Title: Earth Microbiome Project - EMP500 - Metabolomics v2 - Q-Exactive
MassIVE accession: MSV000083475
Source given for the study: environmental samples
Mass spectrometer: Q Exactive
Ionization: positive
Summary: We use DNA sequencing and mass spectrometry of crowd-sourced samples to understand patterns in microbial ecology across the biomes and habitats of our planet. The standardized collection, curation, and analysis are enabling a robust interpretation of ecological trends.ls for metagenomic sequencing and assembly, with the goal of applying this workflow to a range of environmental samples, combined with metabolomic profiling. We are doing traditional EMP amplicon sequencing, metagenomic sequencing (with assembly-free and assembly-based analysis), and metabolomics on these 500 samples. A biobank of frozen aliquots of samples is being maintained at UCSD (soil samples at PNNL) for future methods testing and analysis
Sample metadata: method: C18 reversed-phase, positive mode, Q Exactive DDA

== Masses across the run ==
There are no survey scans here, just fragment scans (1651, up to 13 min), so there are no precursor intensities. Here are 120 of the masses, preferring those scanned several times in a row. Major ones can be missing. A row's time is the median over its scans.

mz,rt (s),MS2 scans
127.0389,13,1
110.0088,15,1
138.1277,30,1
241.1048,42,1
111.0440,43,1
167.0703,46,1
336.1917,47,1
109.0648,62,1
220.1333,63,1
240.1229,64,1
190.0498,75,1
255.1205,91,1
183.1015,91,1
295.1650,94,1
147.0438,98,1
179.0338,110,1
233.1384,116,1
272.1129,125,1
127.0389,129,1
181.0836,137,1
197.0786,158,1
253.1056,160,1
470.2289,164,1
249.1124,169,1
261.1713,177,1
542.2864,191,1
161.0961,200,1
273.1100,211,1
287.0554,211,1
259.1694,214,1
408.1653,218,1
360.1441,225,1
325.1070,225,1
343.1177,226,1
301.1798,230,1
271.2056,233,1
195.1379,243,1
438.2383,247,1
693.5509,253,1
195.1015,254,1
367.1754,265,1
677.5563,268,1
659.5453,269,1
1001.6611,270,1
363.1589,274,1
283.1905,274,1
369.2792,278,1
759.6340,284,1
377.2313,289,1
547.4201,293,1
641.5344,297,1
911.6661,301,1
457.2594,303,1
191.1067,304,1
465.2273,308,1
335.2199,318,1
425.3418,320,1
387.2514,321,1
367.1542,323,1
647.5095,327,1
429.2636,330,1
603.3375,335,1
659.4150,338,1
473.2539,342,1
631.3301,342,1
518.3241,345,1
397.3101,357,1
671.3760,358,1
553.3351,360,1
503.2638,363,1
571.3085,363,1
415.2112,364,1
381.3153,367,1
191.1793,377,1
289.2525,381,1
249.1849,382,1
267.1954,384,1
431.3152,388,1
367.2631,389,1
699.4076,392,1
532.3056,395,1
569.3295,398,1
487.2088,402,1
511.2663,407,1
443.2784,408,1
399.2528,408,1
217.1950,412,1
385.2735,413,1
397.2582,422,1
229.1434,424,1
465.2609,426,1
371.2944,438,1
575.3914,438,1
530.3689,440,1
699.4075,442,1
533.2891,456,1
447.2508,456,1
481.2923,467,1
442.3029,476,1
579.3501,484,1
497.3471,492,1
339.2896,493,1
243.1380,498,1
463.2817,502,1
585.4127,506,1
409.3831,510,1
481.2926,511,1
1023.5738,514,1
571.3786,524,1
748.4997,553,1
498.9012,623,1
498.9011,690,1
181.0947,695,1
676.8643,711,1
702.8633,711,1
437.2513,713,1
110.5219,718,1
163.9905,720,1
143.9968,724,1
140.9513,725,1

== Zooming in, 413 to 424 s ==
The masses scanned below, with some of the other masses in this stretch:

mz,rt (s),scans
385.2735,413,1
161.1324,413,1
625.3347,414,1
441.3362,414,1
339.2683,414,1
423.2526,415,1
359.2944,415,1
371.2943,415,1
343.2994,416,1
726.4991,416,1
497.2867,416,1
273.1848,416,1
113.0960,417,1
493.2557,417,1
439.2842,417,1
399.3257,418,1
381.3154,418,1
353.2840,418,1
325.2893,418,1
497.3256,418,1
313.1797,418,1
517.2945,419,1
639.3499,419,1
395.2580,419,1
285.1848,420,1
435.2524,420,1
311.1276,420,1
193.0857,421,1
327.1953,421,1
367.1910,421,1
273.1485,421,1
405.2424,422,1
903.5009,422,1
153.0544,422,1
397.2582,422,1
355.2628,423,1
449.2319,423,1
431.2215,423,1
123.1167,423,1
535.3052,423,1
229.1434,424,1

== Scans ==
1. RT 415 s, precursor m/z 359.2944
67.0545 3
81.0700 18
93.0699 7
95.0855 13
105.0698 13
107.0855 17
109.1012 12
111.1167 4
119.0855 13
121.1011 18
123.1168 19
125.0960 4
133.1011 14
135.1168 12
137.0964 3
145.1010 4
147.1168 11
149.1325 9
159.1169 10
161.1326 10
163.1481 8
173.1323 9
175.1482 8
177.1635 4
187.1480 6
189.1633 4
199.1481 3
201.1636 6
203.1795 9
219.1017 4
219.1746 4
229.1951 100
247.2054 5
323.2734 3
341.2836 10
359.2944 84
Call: Composition C24H39O2+; not identified further.
Fragment ions: 359.2944 precursor; 341.2836 C24H37O+ (H2O lost); 247.2054 C17H27O+; 229.1951 C17H25+; 203.1795 C15H23+; 201.1636 C15H21+; 187.1480 C14H19+; 175.1482 C13H19+; 173.1323 C13H17+; 163.1481 C12H19+; 161.1326 C12H17+; 149.1325 C11H17+; 147.1168 C11H15+; 125.0960 C8H13O+; 123.1168 C9H15+; 119.0855 C9H11+; 111.1167 C8H15+; 109.1012 C8H13+; 107.0855 C8H11+; 105.0698 C8H9+; 95.0855 C7H11+; 93.0699 C7H9+; 81.0700 C6H9+

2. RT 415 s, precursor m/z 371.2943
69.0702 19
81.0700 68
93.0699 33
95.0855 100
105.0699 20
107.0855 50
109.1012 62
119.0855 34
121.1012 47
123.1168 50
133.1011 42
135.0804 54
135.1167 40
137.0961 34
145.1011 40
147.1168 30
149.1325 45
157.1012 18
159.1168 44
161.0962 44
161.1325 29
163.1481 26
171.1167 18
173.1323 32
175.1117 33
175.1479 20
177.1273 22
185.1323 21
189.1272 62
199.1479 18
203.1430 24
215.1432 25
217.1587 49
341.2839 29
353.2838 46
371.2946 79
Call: Composition C25H39O2+; not identified further.
Fragment ions: 371.2946 precursor; 353.2838 C25H37O+ (H2O lost); 341.2839 C24H37O+ (CH2O lost); 217.1587 C15H21O+; 215.1432 C15H19O+; 203.1430 C14H19O+; 199.1479 C15H19+; 189.1272 C13H17O+; 185.1323 C14H17+; 177.1273 C12H17O+; 175.1479 C13H19+; 175.1117 C12H15O+; 173.1323 C13H17+; 171.1167 C13H15+; 163.1481 C12H19+; 161.1325 C12H17+; 161.0962 C11H13O+; 157.1012 C12H13+; 149.1325 C11H17+; 147.1168 C11H15+; 137.0961 C9H13O+; 135.0804 C9H11O+; 123.1168 C9H15+; 119.0855 C9H11+; 109.1012 C8H13+; 107.0855 C8H11+; 105.0699 C8H9+; 95.0855 C7H11+; 93.0699 C7H9+; 81.0700 C6H9+; 69.0702 C5H9+

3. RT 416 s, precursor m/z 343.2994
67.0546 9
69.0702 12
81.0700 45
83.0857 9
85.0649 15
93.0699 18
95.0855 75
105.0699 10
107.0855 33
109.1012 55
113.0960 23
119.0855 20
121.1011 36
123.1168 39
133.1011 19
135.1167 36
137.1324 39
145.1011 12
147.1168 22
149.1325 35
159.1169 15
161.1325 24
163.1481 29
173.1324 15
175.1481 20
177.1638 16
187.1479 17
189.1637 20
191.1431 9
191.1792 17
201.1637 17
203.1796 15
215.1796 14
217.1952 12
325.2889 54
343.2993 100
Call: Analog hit: 24(S)-hydroxycholesterol | CC(C)C(O)CCC(C)C1CCC2C3CC=C4CC(O)CCC4(C)C3CCC12C | [M+H-H2O]+ | delta -42.0470 | -C3H6. 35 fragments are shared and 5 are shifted. That gives C24H39O+.
Fragment ions: 343.2993 precursor; 325.2889 C24H37+ (H2O lost); 217.1952 C16H25+; 215.1796 C16H23+; 203.1796 C15H23+; 201.1637 C15H21+; 191.1792 C14H23+; 189.1637 C14H21+; 187.1479 C14H19+; 177.1638 C13H21+; 175.1481 C13H19+; 173.1324 C13H17+; 163.1481 C12H19+; 161.1325 C12H17+; 149.1325 C11H17+; 147.1168 C11H15+; 137.1324 C10H17+; 123.1168 C9H15+; 119.0855 C9H11+; 109.1012 C8H13+; 107.0855 C8H11+; 105.0699 C8H9+; 95.0855 C7H11+; 93.0699 C7H9+; 85.0649 C5H9O+; 83.0857 C6H11+; 81.0700 C6H9+; 69.0702 C5H9+; 67.0546 C5H7+

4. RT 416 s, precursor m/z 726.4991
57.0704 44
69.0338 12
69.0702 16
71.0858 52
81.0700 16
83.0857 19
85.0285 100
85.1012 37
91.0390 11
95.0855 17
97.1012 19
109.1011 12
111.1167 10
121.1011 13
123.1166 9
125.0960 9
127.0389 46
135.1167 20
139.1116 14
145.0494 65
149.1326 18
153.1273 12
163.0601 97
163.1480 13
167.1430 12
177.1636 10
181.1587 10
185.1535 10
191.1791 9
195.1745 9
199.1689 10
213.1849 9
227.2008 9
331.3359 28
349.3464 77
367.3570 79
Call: By mass alone: 167.1430 C11H19O+, 163.1480 C12H19+, 163.0601 C6H11O5+, 153.1273 C10H17O+, 149.1326 C11H17+, 145.0494 C6H9O4+, 139.1116 C9H15O+, 127.0389 C6H7O3+, 125.0960 C8H13O+, 123.1166 C9H15+, 111.1167 C8H15+, 109.1011 C8H13+, 97.1012 C7H13+, 95.0855 C7H11+, 91.0390 C3H7O3+, 85.1012 C6H13+, 85.0285 C4H5O2+, 83.0857 C6H11+, 81.0700 C6H9+, 71.0858 C5H11+, 69.0702 C5H9+, 69.0338 C4H5O+, 57.0704 C4H9+. Often a marker: 163.0601 (hexose oxonium); isomers are possible.

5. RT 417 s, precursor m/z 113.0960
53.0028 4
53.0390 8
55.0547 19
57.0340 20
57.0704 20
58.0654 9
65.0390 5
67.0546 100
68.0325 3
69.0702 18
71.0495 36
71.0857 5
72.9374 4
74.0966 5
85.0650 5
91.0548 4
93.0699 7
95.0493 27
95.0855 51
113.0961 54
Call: Composition C7H13O+; not identified further.
Fragment ions: 113.0961 precursor; 95.0855 C7H11+ (H2O lost); 85.0650 C5H9O+ (C2H4 lost); 71.0857 C5H11+ (C2H2O lost); 71.0495 C4H7O+ (C3H6 lost); 69.0702 C5H9+ (C2H4O lost); 67.0546 C5H7+ (C2H6O lost); 65.0390 C5H5+; 57.0704 C4H9+ (C3H4O lost); 57.0340 C3H5O+ (C4H8 lost); 55.0547 C4H7+ (C3H6O lost); 53.0390 C4H5+ (C3H8O lost)

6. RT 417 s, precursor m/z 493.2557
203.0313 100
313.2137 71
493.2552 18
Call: Composition C28H38NaO6+; not identified further.
Fragment ions: 493.2552 precursor; 313.2137 C19H30NaO2+; 203.0313 C9H8NaO4+

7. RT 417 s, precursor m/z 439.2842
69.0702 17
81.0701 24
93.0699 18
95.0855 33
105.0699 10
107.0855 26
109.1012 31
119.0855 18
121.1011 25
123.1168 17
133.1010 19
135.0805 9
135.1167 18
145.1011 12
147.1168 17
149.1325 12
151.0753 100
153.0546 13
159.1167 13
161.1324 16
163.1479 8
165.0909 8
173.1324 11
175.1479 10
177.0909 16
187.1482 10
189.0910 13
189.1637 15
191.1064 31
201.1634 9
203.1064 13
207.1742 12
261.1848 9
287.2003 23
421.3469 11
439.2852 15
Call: Best ion formula, uncertain: C28H39O4+.
Fragment ions: 439.2852 precursor; 287.2003 C19H27O2+; 261.1848 C17H25O2+; 207.1742 C14H23O+; 203.1064 C13H15O2+; 201.1634 C15H21+; 191.1064 C12H15O2+; 189.1637 C14H21+; 189.0910 C12H13O2+; 187.1482 C14H19+; 177.0909 C11H13O2+; 175.1479 C13H19+; 173.1324 C13H17+; 165.0909 C10H13O2+; 163.1479 C12H19+; 161.1324 C12H17+; 153.0546 C8H9O3+; 151.0753 C9H11O2+; 149.1325 C11H17+; 147.1168 C11H15+; 135.0805 C9H11O+; 123.1168 C9H15+; 119.0855 C9H11+; 109.1012 C8H13+; 107.0855 C8H11+; 105.0699 C8H9+; 95.0855 C7H11+; 93.0699 C7H9+; 81.0701 C6H9+; 69.0702 C5H9+

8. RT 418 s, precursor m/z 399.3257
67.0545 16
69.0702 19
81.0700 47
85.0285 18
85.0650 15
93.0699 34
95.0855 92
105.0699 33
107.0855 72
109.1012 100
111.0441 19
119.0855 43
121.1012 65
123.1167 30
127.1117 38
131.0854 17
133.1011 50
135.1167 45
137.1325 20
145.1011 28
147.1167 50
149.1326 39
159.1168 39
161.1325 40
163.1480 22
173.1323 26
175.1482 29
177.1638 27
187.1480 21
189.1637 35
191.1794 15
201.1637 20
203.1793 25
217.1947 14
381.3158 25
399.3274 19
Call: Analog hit: 24(S)-hydroxycholesterol | CC(C)C(O)CCC(C)C1CCC2C3CC=C4CC(O)CCC4(C)C3CCC12C | [M+H-H2O]+ | delta +13.9793 | +O -H2. (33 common, 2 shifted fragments) Ion formula C27H43O2+. Suggests CH2 oxidized to a carbonyl. The formula is firmer than the structure.
Fragment ions: 399.3274 precursor; 381.3158 C27H41O+ (H2O lost); 217.1947 C16H25+; 203.1793 C15H23+; 201.1637 C15H21+; 191.1794 C14H23+; 189.1637 C14H21+; 187.1480 C14H19+; 177.1638 C13H21+; 175.1482 C13H19+; 173.1323 C13H17+; 163.1480 C12H19+; 161.1325 C12H17+; 149.1326 C11H17+; 147.1167 C11H15+; 137.1325 C10H17+; 127.1117 C8H15O+; 123.1167 C9H15+; 119.0855 C9H11+; 109.1012 C8H13+; 107.0855 C8H11+; 105.0699 C8H9+; 95.0855 C7H11+; 93.0699 C7H9+; 85.0285 C4H5O2+; 81.0700 C6H9+; 69.0702 C5H9+; 67.0545 C5H7+

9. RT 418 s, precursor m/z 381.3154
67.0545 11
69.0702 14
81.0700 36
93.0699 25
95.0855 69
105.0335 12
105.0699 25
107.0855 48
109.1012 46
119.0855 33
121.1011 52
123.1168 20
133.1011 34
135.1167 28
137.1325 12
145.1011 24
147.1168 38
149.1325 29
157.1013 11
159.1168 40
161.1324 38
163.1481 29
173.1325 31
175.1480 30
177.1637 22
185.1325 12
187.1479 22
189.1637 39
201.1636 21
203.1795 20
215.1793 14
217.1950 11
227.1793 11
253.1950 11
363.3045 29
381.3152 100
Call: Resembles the [M+H-H2O]+ spectrum of 24(S)-hydroxycholesterol (CC(C)C(O)CCC(C)C1CCC2C3CC=C4CC(O)CCC4(C)C3CCC12C, m/z 385.3465); the precursor differs by -H4. (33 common, 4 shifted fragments) Ion formula C27H41O+. The scaffold is a hypothesis.
Fragment ions: 381.3152 precursor; 363.3045 C27H39+ (H2O lost); 253.1950 C19H25+; 227.1793 C17H23+; 217.1950 C16H25+; 215.1793 C16H23+; 203.1795 C15H23+; 201.1636 C15H21+; 189.1637 C14H21+; 187.1479 C14H19+; 185.1325 C14H17+; 177.1637 C13H21+; 175.1480 C13H19+; 173.1325 C13H17+; 163.1481 C12H19+; 161.1324 C12H17+; 157.1013 C12H13+; 149.1325 C11H17+; 147.1168 C11H15+; 137.1325 C10H17+; 123.1168 C9H15+; 119.0855 C9H11+; 109.1012 C8H13+; 107.0855 C8H11+; 105.0699 C8H9+; 95.0855 C7H11+; 93.0699 C7H9+; 81.0700 C6H9+; 69.0702 C5H9+; 67.0545 C5H7+

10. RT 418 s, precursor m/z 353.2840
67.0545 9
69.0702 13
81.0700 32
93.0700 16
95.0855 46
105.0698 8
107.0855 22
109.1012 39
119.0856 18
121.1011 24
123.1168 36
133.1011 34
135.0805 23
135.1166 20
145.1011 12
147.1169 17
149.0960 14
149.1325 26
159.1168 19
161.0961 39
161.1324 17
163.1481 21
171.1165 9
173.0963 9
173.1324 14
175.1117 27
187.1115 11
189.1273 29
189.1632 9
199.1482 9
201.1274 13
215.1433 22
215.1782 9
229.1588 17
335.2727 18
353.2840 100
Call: Composition C25H37O+; not identified further.
Fragment ions: 353.2840 precursor; 335.2727 C25H35+ (H2O lost); 229.1588 C16H21O+; 215.1433 C15H19O+; 201.1274 C14H17O+; 199.1482 C15H19+; 189.1632 C14H21+; 189.1273 C13H17O+; 187.1115 C13H15O+; 175.1117 C12H15O+; 173.1324 C13H17+; 173.0963 C12H13O+; 171.1165 C13H15+; 163.1481 C12H19+; 161.1324 C12H17+; 161.0961 C11H13O+; 149.1325 C11H17+; 149.0960 C10H13O+; 147.1169 C11H15+; 135.0805 C9H11O+; 123.1168 C9H15+; 119.0856 C9H11+; 109.1012 C8H13+; 107.0855 C8H11+; 105.0698 C8H9+; 95.0855 C7H11+; 93.0700 C7H9+; 81.0700 C6H9+; 69.0702 C5H9+; 67.0545 C5H7+

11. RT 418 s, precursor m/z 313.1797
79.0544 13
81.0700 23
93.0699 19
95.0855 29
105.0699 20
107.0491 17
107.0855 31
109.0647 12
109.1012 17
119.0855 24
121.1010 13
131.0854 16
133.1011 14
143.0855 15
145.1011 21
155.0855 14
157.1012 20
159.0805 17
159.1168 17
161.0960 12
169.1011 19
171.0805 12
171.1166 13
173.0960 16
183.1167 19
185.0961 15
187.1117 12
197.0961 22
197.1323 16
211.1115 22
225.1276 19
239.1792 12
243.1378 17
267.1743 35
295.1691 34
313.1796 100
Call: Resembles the [M+H-H2O]+ spectrum of 7-hydroxy-1,4a-dimethyl-9-oxo-7-propan-2-yl-2,3,4,4b,5,6,10,10a-octahydrophenanthrene-1-carboxylic acid (CC(C)C1(O)C=C2C(=O)CC3C(C)(C(=O)O)CCCC3(C)C2CC1, m/z 317.2111); the precursor differs by -H4. 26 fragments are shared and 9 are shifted. That gives C20H25O3+. The link is tentative.
Fragment ions: 313.1796 precursor; 295.1691 C20H23O2+ (H2O lost); 267.1743 C19H23O+ (CH2O2 lost); 239.1792 C18H23+ (C2H2O3 lost); 211.1115 C15H15O+; 197.1323 C15H17+; 197.0961 C14H13O+; 187.1117 C13H15O+; 185.0961 C13H13O+; 183.1167 C14H15+; 173.0960 C12H13O+; 171.1166 C13H15+; 171.0805 C12H11O+; 169.1011 C13H13+; 161.0960 C11H13O+; 159.0805 C11H11O+; 157.1012 C12H13+; 155.0855 C12H11+; 143.0855 C11H11+; 131.0854 C10H11+; 119.0855 C9H11+; 109.1012 C8H13+; 107.0855 C8H11+; 105.0699 C8H9+; 95.0855 C7H11+; 93.0699 C7H9+; 81.0700 C6H9+; 79.0544 C6H7+

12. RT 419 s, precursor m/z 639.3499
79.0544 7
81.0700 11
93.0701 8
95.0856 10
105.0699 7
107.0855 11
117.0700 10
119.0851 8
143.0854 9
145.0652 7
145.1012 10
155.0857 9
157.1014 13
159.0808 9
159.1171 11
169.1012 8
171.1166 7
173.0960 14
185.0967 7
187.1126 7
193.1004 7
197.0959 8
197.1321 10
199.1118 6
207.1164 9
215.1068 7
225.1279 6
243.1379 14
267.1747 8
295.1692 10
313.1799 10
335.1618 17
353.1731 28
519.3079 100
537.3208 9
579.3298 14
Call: Ion C35H52NaO9+, likely [M+Na]+ of C35H52O9; structure open. Class: Prenol lipids.
Fragment ions: 579.3298 C33H48NaO7+ (C2H4O2 lost); 537.3208 C33H45O6+; 519.3079 C31H44NaO5+; 353.1731 C20H26NaO4+; 335.1618 C20H24NaO3+; 313.1799 C20H25O3+; 295.1692 C20H23O2+; 267.1747 C19H23O+; 243.1379 C16H19O2+; 225.1279 C16H17O+; 215.1068 C14H15O2+; 207.1164 C16H15+; 199.1118 C14H15O+; 197.1321 C15H17+; 197.0959 C14H13O+; 193.1004 C15H13+; 187.1126 C13H15O+; 185.0967 C13H13O+; 173.0960 C12H13O+; 171.1166 C13H15+; 169.1012 C13H13+; 159.0808 C11H11O+; 157.1014 C12H13+; 155.0857 C12H11+; 145.0652 C10H9O+; 143.0854 C11H11+; 119.0851 C9H11+; 117.0700 C9H9+; 107.0855 C8H11+; 105.0699 C8H9+; 95.0856 C7H11+; 93.0701 C7H9+; 81.0700 C6H9+; 79.0544 C6H7+

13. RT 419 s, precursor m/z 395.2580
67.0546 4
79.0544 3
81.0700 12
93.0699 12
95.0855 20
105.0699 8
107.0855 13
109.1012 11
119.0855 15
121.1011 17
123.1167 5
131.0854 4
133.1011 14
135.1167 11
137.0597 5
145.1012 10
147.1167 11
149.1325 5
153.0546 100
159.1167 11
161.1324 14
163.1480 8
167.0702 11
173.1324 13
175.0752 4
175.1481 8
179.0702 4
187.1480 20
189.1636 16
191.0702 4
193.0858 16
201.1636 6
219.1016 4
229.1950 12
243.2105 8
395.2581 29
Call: Composition C26H35O3+; not identified further.
Fragment ions: 395.2581 precursor; 243.2105 C18H27+; 229.1950 C17H25+; 219.1016 C13H15O3+; 201.1636 C15H21+; 193.0858 C11H13O3+; 191.0702 C11H11O3+; 189.1636 C14H21+; 187.1480 C14H19+; 175.1481 C13H19+; 173.1324 C13H17+; 167.0702 C9H11O3+; 163.1480 C12H19+; 161.1324 C12H17+; 153.0546 C8H9O3+; 149.1325 C11H17+; 147.1167 C11H15+; 137.0597 C8H9O2+; 131.0854 C10H11+; 123.1167 C9H15+; 119.0855 C9H11+; 109.1012 C8H13+; 107.0855 C8H11+; 105.0699 C8H9+; 95.0855 C7H11+; 93.0699 C7H9+; 81.0700 C6H9+

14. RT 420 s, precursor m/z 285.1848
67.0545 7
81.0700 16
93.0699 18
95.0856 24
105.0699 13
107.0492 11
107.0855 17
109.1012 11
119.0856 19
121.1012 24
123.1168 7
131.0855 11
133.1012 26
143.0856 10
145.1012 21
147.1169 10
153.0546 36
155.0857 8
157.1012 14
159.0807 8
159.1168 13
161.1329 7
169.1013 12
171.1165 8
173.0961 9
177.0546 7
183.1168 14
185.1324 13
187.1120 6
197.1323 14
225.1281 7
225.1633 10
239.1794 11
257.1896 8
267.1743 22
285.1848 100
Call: Composition C19H25O2+; not identified further.
Ranked candidates for C19H26O3 [M+H-H2O]+: formestane, CC12CCC3C(CCC4=C(O)C(=O)CCC43C)C1CCC2=O, p=17%; CC(C)C1=C2C3CCC(=CO)C(=O)C3(C)CCC2(C=O)CC1, p=10%; C=C1CC(=O)C=CC2(O)OC(C1)C1C(=C)CCC(C(C)C)C12, p=6%; CC1=CC2C(=O)C(C)CC2(O)C(=O)C=CC2C(CC1)C2(C)C, p=4%; other, p=63%
Fragment ions: 285.1848 precursor; 267.1743 C19H23O+ (H2O lost); 257.1896 C18H25O+ (CO lost); 239.1794 C18H23+ (CH2O2 lost); 225.1633 C17H21+ (C2H4O2 lost); 225.1281 C16H17O+ (C3H8O lost); 197.1323 C15H17+ (C4H8O2 lost); 187.1120 C13H15O+ (C6H10O lost); 185.1324 C14H17+; 183.1168 C14H15+; 173.0961 C12H13O+; 171.1165 C13H15+; 169.1013 C13H13+; 161.1329 C12H17+; 159.0807 C11H11O+; 157.1012 C12H13+; 155.0857 C12H11+; 147.1169 C11H15+; 143.0856 C11H11+; 131.0855 C10H11+; 123.1168 C9H15+; 119.0856 C9H11+; 109.1012 C8H13+; 107.0855 C8H11+; 107.0492 C7H7O+; 105.0699 C8H9+; 95.0856 C7H11+; 93.0699 C7H9+; 81.0700 C6H9+; 67.0545 C5H7+

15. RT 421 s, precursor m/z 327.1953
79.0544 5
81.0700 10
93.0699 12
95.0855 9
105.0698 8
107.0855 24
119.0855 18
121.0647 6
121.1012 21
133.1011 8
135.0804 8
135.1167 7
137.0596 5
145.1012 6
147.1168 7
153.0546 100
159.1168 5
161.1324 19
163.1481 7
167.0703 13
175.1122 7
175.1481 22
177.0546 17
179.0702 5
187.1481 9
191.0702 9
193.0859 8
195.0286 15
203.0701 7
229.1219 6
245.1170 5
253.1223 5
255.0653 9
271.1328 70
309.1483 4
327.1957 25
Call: Composition C21H27O3+; not identified further.
Fragment ions: 327.1957 precursor; 271.1328 C17H19O3+ (C4H8 lost); 253.1223 C17H17O2+ (C4H10O lost); 245.1170 C15H17O3+ (C6H10 lost); 229.1219 C15H17O2+ (C6H10O lost); 203.0701 C12H11O3+; 193.0859 C11H13O3+; 191.0702 C11H11O3+; 187.1481 C14H19+; 179.0702 C10H11O3+; 177.0546 C10H9O3+; 175.1481 C13H19+; 175.1122 C12H15O+; 167.0703 C9H11O3+; 163.1481 C12H19+; 161.1324 C12H17+; 153.0546 C8H9O3+; 147.1168 C11H15+; 137.0596 C8H9O2+; 135.0804 C9H11O+; 121.0647 C8H9O+; 119.0855 C9H11+; 107.0855 C8H11+; 105.0698 C8H9+; 95.0855 C7H11+; 93.0699 C7H9+; 81.0700 C6H9+; 79.0544 C6H7+

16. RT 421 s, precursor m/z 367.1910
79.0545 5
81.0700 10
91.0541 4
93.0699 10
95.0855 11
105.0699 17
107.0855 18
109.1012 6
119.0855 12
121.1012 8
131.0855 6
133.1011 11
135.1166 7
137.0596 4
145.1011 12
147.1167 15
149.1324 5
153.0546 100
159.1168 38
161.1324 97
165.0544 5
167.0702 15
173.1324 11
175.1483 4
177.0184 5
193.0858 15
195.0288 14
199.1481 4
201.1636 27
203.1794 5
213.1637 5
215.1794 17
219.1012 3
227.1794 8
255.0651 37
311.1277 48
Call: Best ion formula, uncertain: C23H27O4+.
Ranked candidates for C23H26O4 [M+H]+: Clusiaphenone B, CC(C)=CCc1c(O)c(CC=C(C)C)c(O)c(C(=O)c2ccccc2)c1O, p=13%; other, p=87%
Fragment ions: 311.1277 C19H19O4+ (C4H8 lost); 255.0651 C15H11O4+; 227.1794 C17H23+; 215.1794 C16H23+; 213.1637 C16H21+; 203.1794 C15H23+; 201.1636 C15H21+; 193.0858 C11H13O3+; 177.0184 C9H5O4+; 173.1324 C13H17+; 167.0702 C9H11O3+; 165.0544 C9H9O3+; 161.1324 C12H17+; 153.0546 C8H9O3+; 149.1324 C11H17+; 147.1167 C11H15+; 137.0596 C8H9O2+; 131.0855 C10H11+; 119.0855 C9H11+; 109.1012 C8H13+; 107.0855 C8H11+; 105.0699 C8H9+; 95.0855 C7H11+; 93.0699 C7H9+; 81.0700 C6H9+; 79.0545 C6H7+

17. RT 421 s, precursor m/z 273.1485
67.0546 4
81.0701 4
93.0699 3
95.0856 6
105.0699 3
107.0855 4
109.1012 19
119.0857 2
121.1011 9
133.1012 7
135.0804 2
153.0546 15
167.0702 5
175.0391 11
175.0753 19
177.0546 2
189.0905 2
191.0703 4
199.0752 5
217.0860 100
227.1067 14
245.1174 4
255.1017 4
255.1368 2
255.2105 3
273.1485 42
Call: Composition C17H21O3+; not identified further. A better scan would help confirm this.
Fragment ions: 273.1485 precursor; 245.1174 C15H17O3+ (C2H4 lost); 227.1067 C15H15O2+ (C2H6O lost); 217.0860 C13H13O3+ (C4H8 lost); 199.0752 C13H11O2+ (C4H10O lost); 175.0753 C11H11O2+ (C6H10O lost); 175.0391 C10H7O3+ (C7H14 lost); 167.0702 C9H11O3+; 153.0546 C8H9O3+; 109.1012 C8H13+; 107.0855 C8H11+; 95.0856 C7H11+

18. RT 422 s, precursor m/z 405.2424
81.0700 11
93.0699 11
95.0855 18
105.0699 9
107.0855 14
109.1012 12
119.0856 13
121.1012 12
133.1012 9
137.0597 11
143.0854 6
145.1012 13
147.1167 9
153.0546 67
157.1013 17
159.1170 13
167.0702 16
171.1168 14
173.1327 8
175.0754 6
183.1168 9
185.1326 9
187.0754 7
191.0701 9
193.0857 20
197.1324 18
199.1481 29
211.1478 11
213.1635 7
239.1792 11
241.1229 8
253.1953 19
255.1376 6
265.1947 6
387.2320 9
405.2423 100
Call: Best ion formula, uncertain: C27H33O3+.
Fragment ions: 405.2423 precursor; 387.2320 C27H31O2+ (H2O lost); 265.1947 C20H25+; 255.1376 C17H19O2+; 253.1953 C19H25+; 241.1229 C16H17O2+; 239.1792 C18H23+; 213.1635 C16H21+; 211.1478 C16H19+; 199.1481 C15H19+; 197.1324 C15H17+; 193.0857 C11H13O3+; 191.0701 C11H11O3+; 187.0754 C12H11O2+; 185.1326 C14H17+; 183.1168 C14H15+; 175.0754 C11H11O2+; 173.1327 C13H17+; 171.1168 C13H15+; 167.0702 C9H11O3+; 157.1013 C12H13+; 153.0546 C8H9O3+; 147.1167 C11H15+; 143.0854 C11H11+; 137.0597 C8H9O2+; 119.0856 C9H11+; 109.1012 C8H13+; 107.0855 C8H11+; 105.0699 C8H9+; 95.0855 C7H11+; 93.0699 C7H9+; 81.0700 C6H9+

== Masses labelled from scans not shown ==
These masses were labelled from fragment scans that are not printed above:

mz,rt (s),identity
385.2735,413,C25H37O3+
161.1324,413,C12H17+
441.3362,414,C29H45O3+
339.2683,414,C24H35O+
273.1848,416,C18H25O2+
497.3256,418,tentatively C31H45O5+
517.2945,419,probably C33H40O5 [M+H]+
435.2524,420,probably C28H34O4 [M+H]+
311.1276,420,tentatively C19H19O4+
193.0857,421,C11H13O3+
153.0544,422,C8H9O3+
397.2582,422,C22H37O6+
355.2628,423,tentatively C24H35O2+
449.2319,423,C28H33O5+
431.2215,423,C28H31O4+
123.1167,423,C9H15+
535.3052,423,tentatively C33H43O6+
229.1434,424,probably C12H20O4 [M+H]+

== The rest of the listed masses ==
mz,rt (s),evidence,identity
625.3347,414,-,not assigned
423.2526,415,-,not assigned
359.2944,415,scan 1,C24H39O2+
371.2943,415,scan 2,C25H39O2+
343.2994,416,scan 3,C24H39O+
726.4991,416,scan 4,not assigned
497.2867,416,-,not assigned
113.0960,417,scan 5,C7H13O+
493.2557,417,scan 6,C28H38NaO6+
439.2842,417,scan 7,tentatively C28H39O4+
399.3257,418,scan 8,C27H43O2+
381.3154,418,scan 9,C27H41O+
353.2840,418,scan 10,C25H37O+
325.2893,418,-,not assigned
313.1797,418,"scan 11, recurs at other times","C20H25O3+ (perhaps background, or a peak's tail)"
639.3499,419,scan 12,probably C35H52O9 [M+Na]+
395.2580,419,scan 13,C26H35O3+
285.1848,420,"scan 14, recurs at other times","C19H25O2+ (perhaps background, or a peak's tail)"
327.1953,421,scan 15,C21H27O3+
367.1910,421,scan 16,tentatively C23H27O4+
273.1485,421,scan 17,probably C17H21O3+
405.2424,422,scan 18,tentatively C27H33O3+
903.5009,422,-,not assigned